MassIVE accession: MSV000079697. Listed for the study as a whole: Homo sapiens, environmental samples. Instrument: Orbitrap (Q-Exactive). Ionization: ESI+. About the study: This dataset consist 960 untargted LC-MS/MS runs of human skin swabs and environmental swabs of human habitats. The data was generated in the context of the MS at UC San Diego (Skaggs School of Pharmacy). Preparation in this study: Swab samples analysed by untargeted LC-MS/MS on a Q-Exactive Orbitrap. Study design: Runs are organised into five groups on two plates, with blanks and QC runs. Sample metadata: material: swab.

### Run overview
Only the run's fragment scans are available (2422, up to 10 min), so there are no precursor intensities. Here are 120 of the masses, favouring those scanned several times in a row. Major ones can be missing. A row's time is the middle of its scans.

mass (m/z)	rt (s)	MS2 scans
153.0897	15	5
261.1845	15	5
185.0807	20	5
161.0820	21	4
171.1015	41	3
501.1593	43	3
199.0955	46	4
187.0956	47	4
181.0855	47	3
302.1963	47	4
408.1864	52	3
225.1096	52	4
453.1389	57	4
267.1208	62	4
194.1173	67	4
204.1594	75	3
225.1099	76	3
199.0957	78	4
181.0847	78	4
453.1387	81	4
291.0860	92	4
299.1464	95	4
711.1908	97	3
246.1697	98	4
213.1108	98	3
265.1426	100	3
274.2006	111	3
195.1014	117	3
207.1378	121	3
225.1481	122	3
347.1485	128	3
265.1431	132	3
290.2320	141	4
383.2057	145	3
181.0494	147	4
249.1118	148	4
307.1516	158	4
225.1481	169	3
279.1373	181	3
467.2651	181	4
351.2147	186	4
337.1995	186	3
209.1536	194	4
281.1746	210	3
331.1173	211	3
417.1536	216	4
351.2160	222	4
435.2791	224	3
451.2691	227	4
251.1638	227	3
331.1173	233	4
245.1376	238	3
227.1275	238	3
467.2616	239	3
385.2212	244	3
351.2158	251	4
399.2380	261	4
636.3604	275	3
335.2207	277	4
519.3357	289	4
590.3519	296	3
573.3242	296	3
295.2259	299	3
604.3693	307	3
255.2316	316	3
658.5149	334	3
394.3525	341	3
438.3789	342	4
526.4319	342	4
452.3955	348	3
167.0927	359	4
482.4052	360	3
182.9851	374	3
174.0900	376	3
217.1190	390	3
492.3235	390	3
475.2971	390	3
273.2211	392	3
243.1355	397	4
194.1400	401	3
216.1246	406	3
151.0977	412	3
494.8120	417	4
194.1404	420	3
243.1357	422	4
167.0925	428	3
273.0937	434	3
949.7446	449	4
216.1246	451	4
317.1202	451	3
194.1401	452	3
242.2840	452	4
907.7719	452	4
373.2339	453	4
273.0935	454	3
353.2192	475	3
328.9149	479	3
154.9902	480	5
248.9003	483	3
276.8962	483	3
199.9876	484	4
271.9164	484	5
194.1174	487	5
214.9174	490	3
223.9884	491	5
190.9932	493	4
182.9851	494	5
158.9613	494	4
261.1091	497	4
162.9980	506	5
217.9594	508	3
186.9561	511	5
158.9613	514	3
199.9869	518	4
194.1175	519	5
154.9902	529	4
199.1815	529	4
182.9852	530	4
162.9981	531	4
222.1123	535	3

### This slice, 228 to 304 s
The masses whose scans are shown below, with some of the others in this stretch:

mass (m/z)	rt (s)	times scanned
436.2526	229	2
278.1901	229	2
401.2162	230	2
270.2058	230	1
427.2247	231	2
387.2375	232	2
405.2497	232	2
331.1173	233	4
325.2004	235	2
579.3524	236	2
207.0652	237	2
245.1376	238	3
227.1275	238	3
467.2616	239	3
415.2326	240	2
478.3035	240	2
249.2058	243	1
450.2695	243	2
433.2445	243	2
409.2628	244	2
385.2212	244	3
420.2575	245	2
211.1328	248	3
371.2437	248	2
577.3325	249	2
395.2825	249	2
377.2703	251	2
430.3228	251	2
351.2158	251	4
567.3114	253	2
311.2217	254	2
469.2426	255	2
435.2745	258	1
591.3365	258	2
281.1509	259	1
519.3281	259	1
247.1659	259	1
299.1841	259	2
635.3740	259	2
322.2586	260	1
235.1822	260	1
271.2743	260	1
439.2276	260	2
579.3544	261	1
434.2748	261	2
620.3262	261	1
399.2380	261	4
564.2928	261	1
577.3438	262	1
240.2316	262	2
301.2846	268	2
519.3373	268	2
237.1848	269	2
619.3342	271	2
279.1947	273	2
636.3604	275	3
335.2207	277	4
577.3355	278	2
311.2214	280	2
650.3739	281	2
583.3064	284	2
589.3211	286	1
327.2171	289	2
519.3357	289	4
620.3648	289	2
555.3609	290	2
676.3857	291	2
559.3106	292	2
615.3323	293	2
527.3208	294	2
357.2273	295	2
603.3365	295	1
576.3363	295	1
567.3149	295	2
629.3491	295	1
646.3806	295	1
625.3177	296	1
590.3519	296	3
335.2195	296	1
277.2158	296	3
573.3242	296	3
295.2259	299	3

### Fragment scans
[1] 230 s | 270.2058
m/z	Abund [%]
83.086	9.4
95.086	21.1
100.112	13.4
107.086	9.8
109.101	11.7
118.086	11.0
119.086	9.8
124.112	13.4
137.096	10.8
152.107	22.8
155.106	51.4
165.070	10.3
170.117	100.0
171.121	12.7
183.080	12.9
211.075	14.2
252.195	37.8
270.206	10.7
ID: C15H28NO3+; most likely C15H27NO3 as [M+H]+. No structure assigned. Estimated probability 0.81.
Peak assignments: 270.206 C15H28NO3+ (precursor) | 170.117 C9H16NO2+ | 155.106 C9H15O2+ | 152.107 C9H14NO+ | 137.096 C9H13O+ | 124.112 C8H14N+ | 119.086 C9H11+ | 118.086 C5H12NO2+ | 109.101 C8H13+ | 107.086 C8H11+ | 100.112 C6H14N+ | 95.086 C7H11+ | 83.086 C6H11+

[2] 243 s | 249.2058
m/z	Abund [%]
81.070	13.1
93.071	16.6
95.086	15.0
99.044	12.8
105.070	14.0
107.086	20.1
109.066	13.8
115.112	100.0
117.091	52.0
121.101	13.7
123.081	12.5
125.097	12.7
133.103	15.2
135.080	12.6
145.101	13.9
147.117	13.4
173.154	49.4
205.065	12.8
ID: C13H29O4+; most likely C13H28O4 as [M+H]+. No structure assigned. Estimated probability 0.94. Likely class: Organooxygen compounds.
Peak assignments: 173.154 C10H21O2+ (loss of C3H8O2) | 147.117 C11H15+ | 117.091 C6H13O2+ | 115.112 C7H15O+ | 107.086 C8H11+ | 105.070 C8H9+ | 99.044 C5H7O2+ | 95.086 C7H11+ | 81.070 C6H9+

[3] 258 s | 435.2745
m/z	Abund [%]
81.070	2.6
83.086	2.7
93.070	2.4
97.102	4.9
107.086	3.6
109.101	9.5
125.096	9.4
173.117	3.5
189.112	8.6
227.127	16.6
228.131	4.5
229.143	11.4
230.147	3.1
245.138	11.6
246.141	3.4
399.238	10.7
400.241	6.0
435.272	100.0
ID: Tentative composition C25H39O6+. The call may need more than this one scan. Estimated probability 0.63.
Peak assignments: 435.272 C25H39O6+ (precursor) | 245.138 C12H21O5+ | 229.143 C12H21O4+ | 227.127 C12H19O4+ | 189.112 C9H17O4+ | 173.117 C9H17O3+ | 109.101 C8H13+ | 107.086 C8H11+ | 97.102 C7H13+ | 93.070 C7H9+ | 83.086 C6H11+ | 81.070 C6H9+

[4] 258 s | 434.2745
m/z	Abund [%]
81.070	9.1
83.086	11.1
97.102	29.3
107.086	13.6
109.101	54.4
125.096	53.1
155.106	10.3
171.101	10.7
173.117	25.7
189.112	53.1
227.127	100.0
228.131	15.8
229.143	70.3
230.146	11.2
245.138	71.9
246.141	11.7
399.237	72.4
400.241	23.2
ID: C21H40NO8+; most likely C21H36O8 as [M+NH4]+. No structure assigned. Estimated probability 0.99.
Peak assignments: 399.237 C21H35O7+ (loss of H2O + NH3) | 245.138 C12H21O5+ | 229.143 C12H21O4+ | 227.127 C12H19O4+ | 189.112 C9H17O4+ | 173.117 C9H17O3+ | 171.101 C9H15O3+ | 155.106 C9H15O2+ | 109.101 C8H13+ | 107.086 C8H11+ | 97.102 C7H13+ | 83.086 C6H11+ | 81.070 C6H9+

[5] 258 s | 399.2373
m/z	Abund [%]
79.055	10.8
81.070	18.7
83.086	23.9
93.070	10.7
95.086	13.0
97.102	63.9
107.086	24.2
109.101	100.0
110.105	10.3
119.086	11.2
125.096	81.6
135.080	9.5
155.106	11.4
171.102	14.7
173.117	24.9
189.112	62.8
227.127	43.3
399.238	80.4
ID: Appears at about the same time as scan 4, and together they fit one molecule, C21H36O8, as [M+NH4]+ there and [M+H-H2O]+ here. That would make the ion C21H35O7+.
Peak assignments: 399.238 C21H35O7+ (precursor) | 227.127 C12H19O4+ | 189.112 C9H17O4+ | 173.117 C9H17O3+ | 171.102 C9H15O3+ | 155.106 C9H15O2+ | 119.086 C9H11+ | 109.101 C8H13+ | 107.086 C8H11+ | 97.102 C7H13+ | 95.086 C7H11+ | 93.070 C7H9+ | 83.086 C6H11+ | 81.070 C6H9+ | 79.055 C6H7+

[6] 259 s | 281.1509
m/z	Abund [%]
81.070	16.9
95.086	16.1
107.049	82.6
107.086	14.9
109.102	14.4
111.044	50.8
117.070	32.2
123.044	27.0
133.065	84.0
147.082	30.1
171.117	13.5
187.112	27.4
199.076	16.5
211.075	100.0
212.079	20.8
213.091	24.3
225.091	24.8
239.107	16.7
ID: Low-mass fragments fit 171.117 C13H15+, 123.044 C7H7O2+, 117.070 C9H9+, 111.044 C6H7O2+, 109.102 C8H13+, 107.086 C8H11+, 107.049 C7H7O+, 95.086 C7H11+, 81.070 C6H9+.

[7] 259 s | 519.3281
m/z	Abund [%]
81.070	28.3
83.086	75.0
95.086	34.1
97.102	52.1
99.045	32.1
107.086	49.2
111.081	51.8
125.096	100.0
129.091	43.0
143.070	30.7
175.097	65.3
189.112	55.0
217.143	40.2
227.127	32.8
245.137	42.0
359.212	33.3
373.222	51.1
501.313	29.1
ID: Low-mass fragments fit 143.070 C7H11O3+, 129.091 C7H13O2+, 111.081 C7H11O+, 107.086 C8H11+, 99.045 C5H7O2+, 97.102 C7H13+, 95.086 C7H11+, 83.086 C6H11+, 81.070 C6H9+.

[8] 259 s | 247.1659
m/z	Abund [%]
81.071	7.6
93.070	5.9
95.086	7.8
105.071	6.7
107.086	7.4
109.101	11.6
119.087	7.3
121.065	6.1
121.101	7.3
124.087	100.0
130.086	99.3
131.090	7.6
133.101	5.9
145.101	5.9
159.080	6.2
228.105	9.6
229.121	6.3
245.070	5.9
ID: Ion formula C11H23N2O4+; adduct and structure open. Estimated probability 0.98.
Peak assignments: 130.086 C6H12NO2+ | 121.065 C8H9O+ | 109.101 C8H13+ | 107.086 C8H11+ | 95.086 C7H11+ | 93.070 C7H9+ | 81.071 C6H9+

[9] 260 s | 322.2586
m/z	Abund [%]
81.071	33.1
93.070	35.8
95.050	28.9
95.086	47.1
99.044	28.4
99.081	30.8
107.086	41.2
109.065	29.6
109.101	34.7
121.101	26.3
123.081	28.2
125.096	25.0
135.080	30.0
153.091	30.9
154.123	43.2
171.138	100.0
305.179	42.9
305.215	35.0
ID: Tentative composition C16H36NO5+. This scan alone may not settle the call. Estimated probability 0.72.
Peak assignments: 171.138 C10H19O2+ | 154.123 C9H16NO+ | 109.101 C8H13+ | 109.065 C7H9O+ | 107.086 C8H11+ | 99.081 C6H11O+ | 99.044 C5H7O2+ | 95.086 C7H11+ | 95.050 C6H7O+ | 93.070 C7H9+ | 81.071 C6H9+

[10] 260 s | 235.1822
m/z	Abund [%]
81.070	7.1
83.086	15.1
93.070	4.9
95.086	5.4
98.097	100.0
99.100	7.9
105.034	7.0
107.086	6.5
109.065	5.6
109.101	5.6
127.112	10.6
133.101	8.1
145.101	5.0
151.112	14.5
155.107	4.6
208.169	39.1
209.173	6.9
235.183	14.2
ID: Low-mass fragments fit 127.112 C8H15O+, 109.101 C8H13+, 109.065 C7H9O+, 107.086 C8H11+, 98.097 C6H12N+, 95.086 C7H11+, 83.086 C6H11+, 81.070 C6H9+.

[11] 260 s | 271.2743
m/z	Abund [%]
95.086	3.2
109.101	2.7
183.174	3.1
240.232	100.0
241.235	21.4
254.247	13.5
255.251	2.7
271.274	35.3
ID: Tentatively N-[3-(methylamino)propyl]dodecanamide, CCCCCCCCCCCC(=O)NCCCNC or a related isomer (C16H34N2O, [M+H]+). Estimated probability 0.66.
Peak assignments: 271.274 C16H35N2O+ (precursor) | 254.247 C16H32NO+ (loss of NH3) | 240.232 C15H30NO+ (loss of CH5N)

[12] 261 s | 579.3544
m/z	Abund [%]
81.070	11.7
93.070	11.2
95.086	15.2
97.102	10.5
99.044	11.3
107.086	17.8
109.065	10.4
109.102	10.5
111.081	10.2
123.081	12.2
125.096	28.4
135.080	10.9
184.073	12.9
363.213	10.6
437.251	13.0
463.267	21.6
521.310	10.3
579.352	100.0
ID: Low-mass fragments fit 111.081 C7H11O+, 109.102 C8H13+, 109.065 C7H9O+, 107.086 C8H11+, 99.044 C5H7O2+, 97.102 C7H13+, 95.086 C7H11+, 93.070 C7H9+, 81.070 C6H9+.

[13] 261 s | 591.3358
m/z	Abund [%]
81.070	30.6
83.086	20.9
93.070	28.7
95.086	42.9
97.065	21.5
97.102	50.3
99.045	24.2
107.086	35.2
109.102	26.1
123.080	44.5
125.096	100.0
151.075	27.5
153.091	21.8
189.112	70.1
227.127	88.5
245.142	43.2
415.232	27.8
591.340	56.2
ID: Low-mass fragments fit 109.102 C8H13+, 107.086 C8H11+, 99.045 C5H7O2+, 97.102 C7H13+, 97.065 C6H9O+, 95.086 C7H11+, 93.070 C7H9+, 83.086 C6H11+, 81.070 C6H9+. Candidate ion formulas, none certain: C29H51O12+ 0.35.

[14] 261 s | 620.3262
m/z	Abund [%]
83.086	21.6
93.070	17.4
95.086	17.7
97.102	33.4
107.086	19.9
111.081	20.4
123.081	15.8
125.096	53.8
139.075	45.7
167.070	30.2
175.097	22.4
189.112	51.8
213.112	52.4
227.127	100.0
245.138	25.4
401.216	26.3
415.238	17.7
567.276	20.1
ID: Tentative composition C29H50NO13+.
Peak assignments: 401.216 C20H33O8+ | 245.138 C12H21O5+ | 227.127 C12H19O4+ | 213.112 C11H17O4+ | 189.112 C9H17O4+ | 175.097 C8H15O4+ | 167.070 C9H11O3+ | 139.075 C8H11O2+ | 111.081 C7H11O+ | 107.086 C8H11+ | 97.102 C7H13+ | 95.086 C7H11+ | 93.070 C7H9+ | 83.086 C6H11+

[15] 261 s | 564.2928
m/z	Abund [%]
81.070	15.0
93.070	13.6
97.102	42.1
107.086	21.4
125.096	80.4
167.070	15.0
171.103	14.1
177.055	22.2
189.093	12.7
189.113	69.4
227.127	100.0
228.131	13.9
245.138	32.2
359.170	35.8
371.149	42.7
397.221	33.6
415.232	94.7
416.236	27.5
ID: Low-mass fragments fit 107.086 C8H11+, 97.102 C7H13+, 93.070 C7H9+, 81.070 C6H9+.

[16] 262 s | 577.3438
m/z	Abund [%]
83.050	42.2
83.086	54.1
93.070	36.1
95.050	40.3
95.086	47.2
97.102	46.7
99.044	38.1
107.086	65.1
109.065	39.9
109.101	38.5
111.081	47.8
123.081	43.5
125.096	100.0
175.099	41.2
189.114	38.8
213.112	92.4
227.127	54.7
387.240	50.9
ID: Low-mass fragments fit 111.081 C7H11O+, 109.101 C8H13+, 109.065 C7H9O+, 107.086 C8H11+, 99.044 C5H7O2+, 97.102 C7H13+, 95.086 C7H11+, 95.050 C6H7O+, 93.070 C7H9+, 83.086 C6H11+, 83.050 C5H7O+. Candidate ion formulas, none certain: C26H49N4O10+ 0.23.

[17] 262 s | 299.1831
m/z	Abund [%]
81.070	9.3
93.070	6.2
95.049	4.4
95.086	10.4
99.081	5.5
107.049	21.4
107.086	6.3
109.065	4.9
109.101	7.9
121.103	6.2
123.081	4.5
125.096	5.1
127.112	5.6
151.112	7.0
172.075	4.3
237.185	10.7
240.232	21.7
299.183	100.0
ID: C14H28NaO5+; most likely C14H28O5 as [M+Na]+. No structure assigned. This ion alone may not settle the call. Estimated probability 0.81.
Peak assignments: 299.183 C14H28NaO5+ (precursor) | 151.112 C10H15O+ | 127.112 C8H15O+ | 109.101 C8H13+ | 109.065 C7H9O+ | 107.086 C8H11+ | 107.049 C7H7O+ | 99.081 C6H11O+ | 95.086 C7H11+ | 95.049 C6H7O+ | 93.070 C7H9+ | 81.070 C6H9+

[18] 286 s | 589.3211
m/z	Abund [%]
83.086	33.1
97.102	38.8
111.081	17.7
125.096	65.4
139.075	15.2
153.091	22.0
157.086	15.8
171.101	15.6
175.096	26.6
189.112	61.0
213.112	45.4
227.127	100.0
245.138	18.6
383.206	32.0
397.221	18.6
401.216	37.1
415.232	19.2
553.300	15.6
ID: Ion formula C29H49O12+; adduct and structure open. Estimated probability 1.00. Likely class: Glycerolipids.
Peak assignments: 553.300 C29H45O10+ (loss of 2 H2O) | 415.232 C21H35O8+ | 401.216 C20H33O8+ | 397.221 C21H33O7+ | 383.206 C20H31O7+ | 245.138 C12H21O5+ | 227.127 C12H19O4+ | 213.112 C11H17O4+ | 189.112 C9H17O4+ | 175.096 C8H15O4+ | 171.101 C9H15O3+ | 157.086 C8H13O3+ | 139.075 C8H11O2+ | 111.081 C7H11O+ | 97.102 C7H13+ | 83.086 C6H11+

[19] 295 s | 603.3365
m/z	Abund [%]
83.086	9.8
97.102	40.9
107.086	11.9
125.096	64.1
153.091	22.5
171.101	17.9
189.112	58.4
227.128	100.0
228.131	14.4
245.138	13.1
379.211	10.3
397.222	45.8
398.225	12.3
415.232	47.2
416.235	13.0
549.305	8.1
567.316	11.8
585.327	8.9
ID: Tentative composition C30H51O12+.
Peak assignments: 585.327 C30H49O11+ (loss of H2O) | 567.316 C30H47O10+ (loss of 2 H2O) | 415.232 C21H35O8+ | 397.222 C21H33O7+ | 245.138 C12H21O5+ | 227.128 C12H19O4+ | 189.112 C9H17O4+ | 171.101 C9H15O3+ | 107.086 C8H11+ | 97.102 C7H13+ | 83.086 C6H11+

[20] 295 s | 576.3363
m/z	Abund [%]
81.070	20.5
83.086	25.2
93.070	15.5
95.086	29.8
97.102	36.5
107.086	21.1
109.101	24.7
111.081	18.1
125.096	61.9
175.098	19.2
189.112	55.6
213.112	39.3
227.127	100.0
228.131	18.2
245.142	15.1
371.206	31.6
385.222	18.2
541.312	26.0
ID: Low-mass fragments fit 111.081 C7H11O+, 109.101 C8H13+, 107.086 C8H11+, 97.102 C7H13+, 95.086 C7H11+, 93.070 C7H9+, 83.086 C6H11+, 81.070 C6H9+.

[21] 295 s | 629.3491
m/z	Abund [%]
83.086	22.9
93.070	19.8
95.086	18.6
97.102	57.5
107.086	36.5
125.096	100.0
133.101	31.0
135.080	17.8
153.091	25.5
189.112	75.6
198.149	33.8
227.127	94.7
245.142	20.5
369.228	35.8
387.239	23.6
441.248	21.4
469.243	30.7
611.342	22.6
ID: Low-mass fragments fit 107.086 C8H11+, 97.102 C7H13+, 95.086 C7H11+, 93.070 C7H9+, 83.086 C6H11+.

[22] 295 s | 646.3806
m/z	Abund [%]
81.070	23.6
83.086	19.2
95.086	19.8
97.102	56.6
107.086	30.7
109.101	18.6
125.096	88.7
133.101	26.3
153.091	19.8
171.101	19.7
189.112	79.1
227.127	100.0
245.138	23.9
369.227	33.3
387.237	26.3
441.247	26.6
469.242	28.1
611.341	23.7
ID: Tentative composition C32H56NO12+. This ion alone may not settle the call. Estimated probability 0.67.
Peak assignments: 441.247 C23H37O8+ | 387.237 C20H35O7+ | 369.227 C20H33O6+ | 245.138 C12H21O5+ | 227.127 C12H19O4+ | 189.112 C9H17O4+ | 171.101 C9H15O3+ | 109.101 C8H13+ | 107.086 C8H11+ | 97.102 C7H13+ | 95.086 C7H11+ | 83.086 C6H11+ | 81.070 C6H9+

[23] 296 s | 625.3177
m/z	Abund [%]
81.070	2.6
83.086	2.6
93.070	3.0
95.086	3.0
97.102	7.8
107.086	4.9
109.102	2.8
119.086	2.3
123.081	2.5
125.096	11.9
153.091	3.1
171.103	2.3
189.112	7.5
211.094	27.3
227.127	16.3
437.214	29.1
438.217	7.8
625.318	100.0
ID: Tentative composition C30H50NaO12+.
Peak assignments: 625.318 C30H50NaO12+ (precursor) | 437.214 C21H34NaO8+ | 227.127 C12H19O4+ | 211.094 C9H16NaO4+ | 189.112 C9H17O4+ | 119.086 C9H11+ | 109.102 C8H13+ | 107.086 C8H11+ | 97.102 C7H13+ | 95.086 C7H11+ | 93.070 C7H9+ | 83.086 C6H11+ | 81.070 C6H9+

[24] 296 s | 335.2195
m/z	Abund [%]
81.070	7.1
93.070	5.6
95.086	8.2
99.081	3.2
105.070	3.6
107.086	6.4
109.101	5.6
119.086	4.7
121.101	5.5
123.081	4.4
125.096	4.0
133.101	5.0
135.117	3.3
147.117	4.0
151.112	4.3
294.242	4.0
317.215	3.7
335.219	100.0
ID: C18H32NaO4+; most likely C18H32O4 as [M+Na]+. No structure assigned. This scan alone may not settle the call. Estimated probability 0.74.
Peak assignments: 335.219 C18H32NaO4+ (precursor) | 151.112 C10H15O+ | 147.117 C11H15+ | 135.117 C10H15+ | 119.086 C9H11+ | 109.101 C8H13+ | 107.086 C8H11+ | 105.070 C8H9+ | 99.081 C6H11O+ | 95.086 C7H11+ | 93.070 C7H9+ | 81.070 C6H9+

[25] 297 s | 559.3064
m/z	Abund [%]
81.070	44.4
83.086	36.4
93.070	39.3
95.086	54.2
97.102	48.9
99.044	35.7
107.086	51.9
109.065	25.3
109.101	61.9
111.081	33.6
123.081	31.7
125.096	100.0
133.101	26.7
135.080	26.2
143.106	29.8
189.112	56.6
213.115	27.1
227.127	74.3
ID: Low-mass fragments fit 111.081 C7H11O+, 109.101 C8H13+, 109.065 C7H9O+, 107.086 C8H11+, 99.044 C5H7O2+, 97.102 C7H13+, 95.086 C7H11+, 93.070 C7H9+, 83.086 C6H11+, 81.070 C6H9+.

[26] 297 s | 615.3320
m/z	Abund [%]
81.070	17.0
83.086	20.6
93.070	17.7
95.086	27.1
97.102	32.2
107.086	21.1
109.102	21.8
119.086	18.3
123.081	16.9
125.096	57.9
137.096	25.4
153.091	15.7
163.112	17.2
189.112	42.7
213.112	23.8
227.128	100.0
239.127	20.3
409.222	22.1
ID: Candidate ion formulas, none certain: C38H47O7+ 0.78. The first would be C38H46O7 as [M+H]+. Assuming C38H47O7+: peaks explained: 409.222 C22H33O7+, 227.128 C12H19O4+, 213.112 C11H17O4+, 189.112 C9H17O4+, 163.112 C11H15O+, 137.096 C9H13O+, 119.086 C9H11+, 109.102 C8H13+, 107.086 C8H11+, 97.102 C7H13+, 95.086 C7H11+, 93.070 C7H9+, 83.086 C6H11+, 81.070 C6H9+.

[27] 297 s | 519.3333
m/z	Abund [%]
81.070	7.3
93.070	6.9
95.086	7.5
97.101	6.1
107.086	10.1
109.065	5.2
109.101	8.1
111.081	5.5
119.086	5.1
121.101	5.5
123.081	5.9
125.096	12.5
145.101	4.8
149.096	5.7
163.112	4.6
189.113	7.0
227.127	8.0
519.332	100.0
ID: Tentative composition C30H47O7+. This scan alone may not settle the call. Estimated probability 0.89.
Peak assignments: 519.332 C30H47O7+ (precursor) | 227.127 C12H19O4+ | 189.113 C9H17O4+ | 163.112 C11H15O+ | 145.101 C11H13+ | 119.086 C9H11+ | 111.081 C7H11O+ | 109.101 C8H13+ | 109.065 C7H9O+ | 107.086 C8H11+ | 97.101 C7H13+ | 95.086 C7H11+ | 93.070 C7H9+ | 81.070 C6H9+
Candidates for C30H46O7 [M+H]+, with the chance of each: Cucurbitacin F, CC(C)(O)C=CC(=O)C(C)(O)C1C(O)CC2(C)C3CC=C4C(CC(O)C(O)C4(C)C)C3(C)C(=O)CC12C: 22% | Saponaceolide A, C=C1CCC(CCC2CCC3(OC2)OC2(O)CCC3(C)OC2(C)C)C(C)(C)C1CC=C1C(=O)OCC1O: 4% | none of these: 74%

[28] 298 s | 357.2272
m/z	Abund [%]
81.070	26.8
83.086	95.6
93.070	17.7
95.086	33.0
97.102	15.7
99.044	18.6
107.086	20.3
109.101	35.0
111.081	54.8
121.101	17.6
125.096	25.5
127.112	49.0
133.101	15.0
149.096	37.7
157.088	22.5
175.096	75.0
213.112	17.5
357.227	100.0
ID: Tentative composition C19H33O6+. The call may need more than this one scan. Estimated probability 0.51.
Peak assignments: 357.227 C19H33O6+ (precursor) | 175.096 C8H15O4+ | 127.112 C8H15O+ | 111.081 C7H11O+ | 109.101 C8H13+ | 107.086 C8H11+ | 99.044 C5H7O2+ | 97.102 C7H13+ | 95.086 C7H11+ | 93.070 C7H9+ | 83.086 C6H11+ | 81.070 C6H9+

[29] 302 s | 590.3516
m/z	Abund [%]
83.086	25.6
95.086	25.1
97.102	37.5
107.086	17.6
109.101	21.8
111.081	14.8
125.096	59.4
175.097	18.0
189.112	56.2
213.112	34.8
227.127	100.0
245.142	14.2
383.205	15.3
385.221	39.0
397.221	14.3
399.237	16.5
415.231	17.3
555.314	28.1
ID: Low-mass fragments fit 111.081 C7H11O+, 109.101 C8H13+, 107.086 C8H11+, 97.102 C7H13+, 95.086 C7H11+, 83.086 C6H11+.

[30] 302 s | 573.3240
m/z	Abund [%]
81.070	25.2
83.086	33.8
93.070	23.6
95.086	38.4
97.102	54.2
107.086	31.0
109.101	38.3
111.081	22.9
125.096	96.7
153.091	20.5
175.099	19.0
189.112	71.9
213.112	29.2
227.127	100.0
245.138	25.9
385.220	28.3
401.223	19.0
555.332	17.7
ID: Tentative composition C25H45N6O9+. The call may need more than this one scan. Estimated probability 0.63.
Peak assignments: 385.220 C16H29N6O5+ | 245.138 C12H21O5+ | 227.127 C12H19O4+ | 189.112 C9H17O4+ | 175.099 C9H11N4+ | 111.081 C7H11O+ | 109.101 C8H13+ | 107.086 C8H11+ | 97.102 C7H13+ | 95.086 C7H11+ | 93.070 C7H9+ | 83.086 C6H11+ | 81.070 C6H9+

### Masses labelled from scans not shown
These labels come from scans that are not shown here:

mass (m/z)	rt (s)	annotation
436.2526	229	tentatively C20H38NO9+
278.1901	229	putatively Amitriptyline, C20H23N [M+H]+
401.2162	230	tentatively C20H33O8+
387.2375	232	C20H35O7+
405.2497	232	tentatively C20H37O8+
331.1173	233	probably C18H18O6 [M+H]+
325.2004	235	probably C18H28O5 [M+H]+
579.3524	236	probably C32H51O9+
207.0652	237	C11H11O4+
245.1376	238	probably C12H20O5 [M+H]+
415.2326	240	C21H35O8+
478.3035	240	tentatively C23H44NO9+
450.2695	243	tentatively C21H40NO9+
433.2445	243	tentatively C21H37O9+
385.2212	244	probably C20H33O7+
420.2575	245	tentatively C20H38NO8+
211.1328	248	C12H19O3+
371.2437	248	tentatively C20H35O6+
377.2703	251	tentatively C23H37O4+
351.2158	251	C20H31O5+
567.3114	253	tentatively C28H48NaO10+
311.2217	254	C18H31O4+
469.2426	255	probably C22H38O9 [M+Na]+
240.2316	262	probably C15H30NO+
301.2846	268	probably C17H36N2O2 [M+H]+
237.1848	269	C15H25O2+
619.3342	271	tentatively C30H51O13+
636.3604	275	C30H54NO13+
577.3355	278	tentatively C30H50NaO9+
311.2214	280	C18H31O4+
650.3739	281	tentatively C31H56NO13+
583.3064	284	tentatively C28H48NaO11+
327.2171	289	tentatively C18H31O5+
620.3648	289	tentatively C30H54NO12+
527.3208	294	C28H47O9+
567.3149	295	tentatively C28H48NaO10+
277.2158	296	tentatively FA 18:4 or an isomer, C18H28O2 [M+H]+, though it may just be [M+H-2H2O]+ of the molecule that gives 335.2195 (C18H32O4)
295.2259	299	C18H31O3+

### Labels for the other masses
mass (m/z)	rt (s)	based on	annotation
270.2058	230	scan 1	probably C15H27NO3 [M+H]+
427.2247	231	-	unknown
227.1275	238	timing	probably [M+H-H2O]+ of the molecule that gives 245.1376 (C12H20O5)
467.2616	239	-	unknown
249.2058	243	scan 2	probably C13H28O4 [M+H]+
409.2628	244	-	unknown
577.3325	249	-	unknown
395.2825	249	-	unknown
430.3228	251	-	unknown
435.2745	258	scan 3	tentatively C25H39O6+
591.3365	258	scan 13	unknown
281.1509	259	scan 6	unknown
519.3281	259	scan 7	unknown
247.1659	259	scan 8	C11H23N2O4+
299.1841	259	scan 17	probably C14H28O5 [M+Na]+
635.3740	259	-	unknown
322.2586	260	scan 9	tentatively C16H36NO5+
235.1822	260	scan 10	unknown
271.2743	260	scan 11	tentatively N-[3-(methylamino)propyl]dodecanamide or an isomer, C16H34N2O [M+H]+, usually a lab contaminant
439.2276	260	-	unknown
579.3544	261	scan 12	unknown
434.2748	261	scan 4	probably C21H36O8 [M+NH4]+
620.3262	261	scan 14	tentatively C29H50NO13+
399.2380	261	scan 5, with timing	probably [M+H-H2O]+ of the molecule that gives 434.2748 (C21H36O8)
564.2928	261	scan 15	unknown
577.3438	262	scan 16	unknown
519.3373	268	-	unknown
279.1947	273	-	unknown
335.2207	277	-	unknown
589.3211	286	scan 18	C29H49O12+
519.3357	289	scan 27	tentatively C30H47O7+
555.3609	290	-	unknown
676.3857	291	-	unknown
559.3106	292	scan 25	unknown
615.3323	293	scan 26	unknown
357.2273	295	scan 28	tentatively C19H33O6+
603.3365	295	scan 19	tentatively C30H51O12+
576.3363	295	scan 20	unknown
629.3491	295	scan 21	unknown
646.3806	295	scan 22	tentatively C32H56NO12+
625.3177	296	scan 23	tentatively C30H50NaO12+
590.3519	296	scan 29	unknown
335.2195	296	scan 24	probably C18H32O4 [M+Na]+
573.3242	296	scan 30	tentatively C25H45N6O9+

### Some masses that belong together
- At 238 s, 2 masses probably come from one molecule, C12H20O5: 245.1376 [M+H]+ and 227.1275 [M+H-H2O]+.
- At 261 s, 2 masses probably come from one molecule, C21H36O8: 434.2748 [M+NH4]+ and 399.2380 [M+H-H2O]+.